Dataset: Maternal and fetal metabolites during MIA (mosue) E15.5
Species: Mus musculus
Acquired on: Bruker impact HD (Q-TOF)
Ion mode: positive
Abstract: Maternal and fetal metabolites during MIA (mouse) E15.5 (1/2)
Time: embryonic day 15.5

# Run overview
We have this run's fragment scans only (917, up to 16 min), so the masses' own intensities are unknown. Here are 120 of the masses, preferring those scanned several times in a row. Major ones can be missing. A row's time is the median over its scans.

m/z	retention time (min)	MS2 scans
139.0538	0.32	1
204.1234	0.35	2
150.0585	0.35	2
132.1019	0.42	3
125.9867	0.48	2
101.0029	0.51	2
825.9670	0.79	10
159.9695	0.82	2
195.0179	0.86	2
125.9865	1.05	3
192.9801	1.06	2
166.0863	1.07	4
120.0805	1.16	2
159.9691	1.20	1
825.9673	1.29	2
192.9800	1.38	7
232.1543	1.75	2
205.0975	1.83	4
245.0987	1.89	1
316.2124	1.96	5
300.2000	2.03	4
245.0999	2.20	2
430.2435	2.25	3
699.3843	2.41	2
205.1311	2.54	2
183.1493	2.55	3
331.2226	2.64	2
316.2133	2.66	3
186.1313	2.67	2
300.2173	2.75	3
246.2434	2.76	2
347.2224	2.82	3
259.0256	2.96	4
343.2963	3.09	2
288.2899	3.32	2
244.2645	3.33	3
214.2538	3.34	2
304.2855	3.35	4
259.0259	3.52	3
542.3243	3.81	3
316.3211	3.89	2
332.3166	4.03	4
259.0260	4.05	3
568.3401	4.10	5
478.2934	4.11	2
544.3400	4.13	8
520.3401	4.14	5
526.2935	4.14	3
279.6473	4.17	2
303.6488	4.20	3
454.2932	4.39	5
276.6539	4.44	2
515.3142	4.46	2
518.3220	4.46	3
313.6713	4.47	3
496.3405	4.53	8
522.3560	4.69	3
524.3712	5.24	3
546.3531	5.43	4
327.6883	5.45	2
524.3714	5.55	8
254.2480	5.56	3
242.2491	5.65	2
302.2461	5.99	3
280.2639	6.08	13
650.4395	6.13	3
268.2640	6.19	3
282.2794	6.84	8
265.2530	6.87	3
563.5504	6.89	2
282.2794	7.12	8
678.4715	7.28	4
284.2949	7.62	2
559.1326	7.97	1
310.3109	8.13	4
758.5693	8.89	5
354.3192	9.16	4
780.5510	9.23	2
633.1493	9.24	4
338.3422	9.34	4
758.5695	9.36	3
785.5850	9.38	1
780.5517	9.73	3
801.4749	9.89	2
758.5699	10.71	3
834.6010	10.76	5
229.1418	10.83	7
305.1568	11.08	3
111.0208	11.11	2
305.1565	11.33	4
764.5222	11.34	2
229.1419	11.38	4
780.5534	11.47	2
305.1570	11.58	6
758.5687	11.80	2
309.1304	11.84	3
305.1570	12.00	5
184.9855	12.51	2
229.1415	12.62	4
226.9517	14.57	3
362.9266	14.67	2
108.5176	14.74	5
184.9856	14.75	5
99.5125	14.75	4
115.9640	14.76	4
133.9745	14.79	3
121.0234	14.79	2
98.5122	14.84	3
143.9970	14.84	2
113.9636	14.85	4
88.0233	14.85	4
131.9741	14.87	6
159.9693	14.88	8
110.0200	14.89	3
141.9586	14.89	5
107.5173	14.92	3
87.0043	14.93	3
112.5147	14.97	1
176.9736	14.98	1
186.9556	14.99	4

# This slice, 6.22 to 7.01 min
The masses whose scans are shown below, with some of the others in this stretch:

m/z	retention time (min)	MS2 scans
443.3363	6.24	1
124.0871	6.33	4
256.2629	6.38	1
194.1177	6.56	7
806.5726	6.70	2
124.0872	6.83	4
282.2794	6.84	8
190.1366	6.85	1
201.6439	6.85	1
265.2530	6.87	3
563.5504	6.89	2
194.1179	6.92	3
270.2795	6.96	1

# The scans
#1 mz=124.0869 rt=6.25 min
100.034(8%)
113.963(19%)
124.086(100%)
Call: Ion C6H10N3+, likely [M+H]+ of C6H9N3; structure open.

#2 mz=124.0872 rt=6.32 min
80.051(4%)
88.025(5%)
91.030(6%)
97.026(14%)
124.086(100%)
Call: Ion formula probably C6H10N3+. A better scan would help confirm this.

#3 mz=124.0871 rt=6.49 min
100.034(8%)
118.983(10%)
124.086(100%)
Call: Ion formula probably C6H10N3+. A better scan would help confirm this.

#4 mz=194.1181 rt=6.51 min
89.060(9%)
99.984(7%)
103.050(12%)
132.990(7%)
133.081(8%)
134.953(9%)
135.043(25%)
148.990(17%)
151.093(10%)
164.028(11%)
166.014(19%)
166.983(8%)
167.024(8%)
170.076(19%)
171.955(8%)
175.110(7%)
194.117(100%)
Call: Ion formula probably C11H16NO2+. A better scan would help confirm this.

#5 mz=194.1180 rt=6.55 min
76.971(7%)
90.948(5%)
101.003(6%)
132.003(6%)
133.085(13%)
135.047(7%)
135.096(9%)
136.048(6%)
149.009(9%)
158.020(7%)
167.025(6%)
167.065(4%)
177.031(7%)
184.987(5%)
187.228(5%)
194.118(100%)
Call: Ion formula probably C11H16NO2+. A better scan would help confirm this.

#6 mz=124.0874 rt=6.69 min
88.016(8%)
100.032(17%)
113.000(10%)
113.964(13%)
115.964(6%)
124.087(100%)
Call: Ion formula probably C6H10N3+. A better scan would help confirm this.

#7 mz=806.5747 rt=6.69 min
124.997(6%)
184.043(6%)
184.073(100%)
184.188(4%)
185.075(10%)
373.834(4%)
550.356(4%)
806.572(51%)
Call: A weak lead: PC 38:6, C46H80NO8P, [M+H]+. A better scan would help confirm this.
Assigned peaks: 184.073 C5H15NO4P+; 806.572 C46H81NO8P+ (precursor)

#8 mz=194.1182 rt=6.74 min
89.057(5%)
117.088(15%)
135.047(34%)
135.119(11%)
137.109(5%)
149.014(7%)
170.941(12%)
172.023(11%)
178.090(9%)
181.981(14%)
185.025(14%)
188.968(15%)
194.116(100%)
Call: Ion formula probably C11H16NO2+. A better scan would help confirm this. Some main peaks are unassigned, so the spectrum may be mixed.

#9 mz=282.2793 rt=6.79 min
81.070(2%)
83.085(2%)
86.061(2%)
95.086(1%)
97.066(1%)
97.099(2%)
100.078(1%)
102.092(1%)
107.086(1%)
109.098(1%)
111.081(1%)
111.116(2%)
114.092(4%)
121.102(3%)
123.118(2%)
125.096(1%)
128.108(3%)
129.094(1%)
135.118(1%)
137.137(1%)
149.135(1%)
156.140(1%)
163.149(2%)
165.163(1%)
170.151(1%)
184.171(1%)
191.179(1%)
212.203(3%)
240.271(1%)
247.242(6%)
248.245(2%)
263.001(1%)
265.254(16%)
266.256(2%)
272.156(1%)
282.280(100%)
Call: Composition C18H36NO+; not identified further. A better scan would help confirm this.

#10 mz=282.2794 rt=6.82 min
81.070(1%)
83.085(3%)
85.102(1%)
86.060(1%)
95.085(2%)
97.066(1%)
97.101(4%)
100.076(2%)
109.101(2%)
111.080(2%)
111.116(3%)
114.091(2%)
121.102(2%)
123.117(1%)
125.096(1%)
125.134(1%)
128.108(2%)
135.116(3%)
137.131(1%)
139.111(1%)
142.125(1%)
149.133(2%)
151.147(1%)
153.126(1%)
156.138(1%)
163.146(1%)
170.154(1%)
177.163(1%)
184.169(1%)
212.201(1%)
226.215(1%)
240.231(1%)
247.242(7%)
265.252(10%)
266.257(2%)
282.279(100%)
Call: Composition C18H36NO+; not identified further. Likely class: Fatty Acyls.
Assigned peaks: 81.070 C6H9+; 83.085 C6H11+ (C12H25NO lost); 86.060 C4H8NO+ (C14H28 lost); 95.085 C7H11+ (C11H25NO lost); 97.101 C7H13+ (C11H23NO lost); 100.076 C5H10NO+ (C13H26 lost); 109.101 C8H13+ (C10H23NO lost); 111.080 C7H11O+ (C11H25N lost); 111.116 C8H15+ (C10H21NO lost); 114.091 C6H12NO+ (C12H24 lost); 123.117 C9H15+ (C9H21NO lost); 125.096 C8H13O+ (C10H23N lost); 135.116 C10H15+; 139.111 C9H15O+ (C9H21N lost); 149.133 C11H17+; 151.147 C11H19+ (C7H17NO lost); 153.126 C10H17O+ (C8H19N lost); 156.138 C9H18NO+ (C9H18 lost); 170.154 C10H20NO+ (C8H16 lost); 184.169 C11H22NO+ (C7H14 lost); 212.201 C13H26NO+ (C5H10 lost); 226.215 C14H28NO+ (C4H8 lost); 240.231 C15H30NO+ (C3H6 lost); 247.242 C18H31+ (H2O + NH3 lost); 265.252 C18H33O+ (NH3 lost); 282.279 C18H36NO+ (precursor)

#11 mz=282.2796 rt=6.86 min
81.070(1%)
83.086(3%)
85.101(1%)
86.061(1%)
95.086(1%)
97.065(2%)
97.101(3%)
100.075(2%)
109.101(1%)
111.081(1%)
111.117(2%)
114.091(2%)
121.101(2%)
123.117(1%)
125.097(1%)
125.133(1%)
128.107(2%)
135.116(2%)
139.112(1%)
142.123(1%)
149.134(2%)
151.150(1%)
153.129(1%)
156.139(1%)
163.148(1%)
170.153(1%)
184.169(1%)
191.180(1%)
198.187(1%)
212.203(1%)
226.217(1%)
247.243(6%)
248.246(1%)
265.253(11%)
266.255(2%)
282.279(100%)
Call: A weak lead: FA 18:1 amide, C18H35NO, [M+H]+.
Assigned peaks: 81.070 C6H9+; 83.086 C6H11+ (C12H25NO lost); 85.101 C6H13+ (C12H23NO lost); 95.086 C7H11+ (C11H25NO lost); 97.065 C6H9O+ (C12H27N lost); 97.101 C7H13+ (C11H23NO lost); 100.075 C5H10NO+ (C13H26 lost); 109.101 C8H13+ (C10H23NO lost); 111.117 C8H15+ (C10H21NO lost); 114.091 C6H12NO+ (C12H24 lost); 121.101 C9H13+; 123.117 C9H15+ (C9H21NO lost); 125.133 C9H17+ (C9H19NO lost); 128.107 C7H14NO+ (C11H22 lost); 135.116 C10H15+; 139.112 C9H15O+ (C9H21N lost); 142.123 C8H16NO+ (C10H20 lost); 170.153 C10H20NO+ (C8H16 lost); 184.169 C11H22NO+ (C7H14 lost); 226.217 C14H28NO+ (C4H8 lost); 265.253 C18H33O+ (NH3 lost); 282.279 C18H36NO+ (precursor)

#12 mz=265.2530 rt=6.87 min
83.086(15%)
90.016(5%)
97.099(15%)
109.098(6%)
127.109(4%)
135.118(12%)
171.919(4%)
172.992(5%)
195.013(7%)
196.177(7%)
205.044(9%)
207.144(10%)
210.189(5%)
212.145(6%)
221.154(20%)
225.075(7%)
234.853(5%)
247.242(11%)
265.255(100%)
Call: Comes out with scan 11, and the two masses fit one molecule, C18H35NO, as [M+H]+ there and [M+H-NH3]+ here. From this scan alone: Losses from the precursor: H2O to 247.242. No confident formula. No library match.

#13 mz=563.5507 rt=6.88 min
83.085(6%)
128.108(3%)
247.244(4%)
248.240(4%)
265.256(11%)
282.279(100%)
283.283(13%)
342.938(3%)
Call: Appears at about the same time as scan 11, and together they fit one molecule, C18H35NO, as [M+H]+ there and [2M+H]+ here. A weak lead: FA 18:1 amide, C18H35NO, [2M+H]+. Another ion of the same compound would help confirm this.
Assigned peaks: 83.085 C6H11+; 282.279 C18H36NO+

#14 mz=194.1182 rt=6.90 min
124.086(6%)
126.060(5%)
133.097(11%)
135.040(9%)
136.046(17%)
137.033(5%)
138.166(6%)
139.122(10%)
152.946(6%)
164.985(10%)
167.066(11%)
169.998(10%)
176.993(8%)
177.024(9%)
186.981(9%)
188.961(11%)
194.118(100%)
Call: Ion formula probably C11H16NO2+. A better scan would help confirm this.

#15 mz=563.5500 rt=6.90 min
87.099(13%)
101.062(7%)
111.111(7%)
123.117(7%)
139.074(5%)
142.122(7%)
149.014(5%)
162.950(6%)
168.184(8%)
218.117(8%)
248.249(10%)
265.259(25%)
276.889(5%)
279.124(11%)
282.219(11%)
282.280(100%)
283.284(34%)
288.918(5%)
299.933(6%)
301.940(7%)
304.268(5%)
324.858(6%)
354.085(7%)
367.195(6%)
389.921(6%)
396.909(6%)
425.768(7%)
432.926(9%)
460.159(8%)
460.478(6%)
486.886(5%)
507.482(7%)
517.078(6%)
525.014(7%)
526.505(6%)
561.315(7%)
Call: Elutes with scan 11, and together they fit one molecule, C18H35NO, as [M+H]+ there and [2M+H]+ here. So this ion is probably C36H71N2O2+.

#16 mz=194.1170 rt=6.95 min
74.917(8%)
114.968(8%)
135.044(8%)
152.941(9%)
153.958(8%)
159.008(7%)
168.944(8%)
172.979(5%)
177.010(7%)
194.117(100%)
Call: Ion formula probably C11H16NO2+.

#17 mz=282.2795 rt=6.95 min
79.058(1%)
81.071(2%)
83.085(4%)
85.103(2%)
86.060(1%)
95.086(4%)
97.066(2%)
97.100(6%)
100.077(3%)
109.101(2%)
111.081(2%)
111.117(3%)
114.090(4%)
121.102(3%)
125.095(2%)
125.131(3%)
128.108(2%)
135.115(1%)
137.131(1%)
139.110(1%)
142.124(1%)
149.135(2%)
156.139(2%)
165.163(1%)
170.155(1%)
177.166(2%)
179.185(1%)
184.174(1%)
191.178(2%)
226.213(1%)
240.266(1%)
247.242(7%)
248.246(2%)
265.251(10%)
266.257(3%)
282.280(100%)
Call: A weak lead: FA 18:1 amide, C18H35NO, [M+H]+.
Assigned peaks: 81.071 C6H9+; 83.085 C6H11+ (C12H25NO lost); 86.060 C4H8NO+ (C14H28 lost); 95.086 C7H11+ (C11H25NO lost); 97.100 C7H13+ (C11H23NO lost); 109.101 C8H13+ (C10H23NO lost); 111.117 C8H15+ (C10H21NO lost); 114.090 C6H12NO+ (C12H24 lost); 125.095 C8H13O+ (C10H23N lost); 125.131 C9H17+ (C9H19NO lost); 135.115 C10H15+; 137.131 C10H17+ (C8H19NO lost); 165.163 C12H21+ (C6H15NO lost); 240.266 C16H34N+ (C2H2O lost); 247.242 C18H31+ (H2O + NH3 lost); 265.251 C18H33O+ (NH3 lost); 282.280 C18H36NO+ (precursor)

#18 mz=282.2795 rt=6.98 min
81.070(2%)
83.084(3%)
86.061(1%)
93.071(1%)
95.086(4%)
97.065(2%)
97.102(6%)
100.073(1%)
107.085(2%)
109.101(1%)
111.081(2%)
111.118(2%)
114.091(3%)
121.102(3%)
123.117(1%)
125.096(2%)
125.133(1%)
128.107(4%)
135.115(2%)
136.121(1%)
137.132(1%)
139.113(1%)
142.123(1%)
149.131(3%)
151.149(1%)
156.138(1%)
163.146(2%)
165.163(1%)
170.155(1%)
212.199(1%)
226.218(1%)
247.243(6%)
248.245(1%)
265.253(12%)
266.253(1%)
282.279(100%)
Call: A weak lead: FA 18:1 amide, C18H35NO, [M+H]+.
Assigned peaks: 81.070 C6H9+; 83.084 C6H11+ (C12H25NO lost); 86.061 C4H8NO+ (C14H28 lost); 95.086 C7H11+ (C11H25NO lost); 97.065 C6H9O+ (C12H27N lost); 97.102 C7H13+ (C11H23NO lost); 107.085 C8H11+; 109.101 C8H13+ (C10H23NO lost); 114.091 C6H12NO+ (C12H24 lost); 123.117 C9H15+ (C9H21NO lost); 125.096 C8H13O+ (C10H23N lost); 128.107 C7H14NO+ (C11H22 lost); 137.132 C10H17+ (C8H19NO lost); 156.138 C9H18NO+ (C9H18 lost); 165.163 C12H21+ (C6H15NO lost); 212.199 C13H26NO+ (C5H10 lost); 265.253 C18H33O+ (NH3 lost); 282.279 C18H36NO+ (precursor)

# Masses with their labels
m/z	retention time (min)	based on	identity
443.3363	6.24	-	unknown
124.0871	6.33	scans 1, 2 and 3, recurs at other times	probably C6H9N3 [M+H]+ (perhaps background, or a peak's tail)
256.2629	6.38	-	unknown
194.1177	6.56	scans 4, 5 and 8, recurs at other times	tentatively C11H16NO2+ (perhaps background, or a peak's tail)
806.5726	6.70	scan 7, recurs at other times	tentatively PC 38:6, C46H80NO8P [M+H]+ (perhaps background, or a peak's tail)
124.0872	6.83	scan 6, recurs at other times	tentatively C6H10N3+ (perhaps background, or a peak's tail)
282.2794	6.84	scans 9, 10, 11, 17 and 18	tentatively FA 18:1 amide, C18H35NO [M+H]+, usually a lab contaminant
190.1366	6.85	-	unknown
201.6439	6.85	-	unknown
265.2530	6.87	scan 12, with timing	probably [M+H-NH3]+ of the molecule that gives 282.2794 (tentatively FA 18:1 amide), usually a lab contaminant
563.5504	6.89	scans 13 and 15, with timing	probably [2M+H]+ of the molecule that gives 282.2794 (tentatively FA 18:1 amide), usually a lab contaminant
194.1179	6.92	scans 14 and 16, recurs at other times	tentatively C11H16NO2+ (perhaps background, or a peak's tail)
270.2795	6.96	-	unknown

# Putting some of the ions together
- At 6.84 min, 3 masses probably come from one molecule, tentatively FA 18:1 amide (C18H35NO), usually a lab contaminant: 282.2794 [M+H]+, 563.5504 [2M+H]+ and 265.2530 [M+H-NH3]+.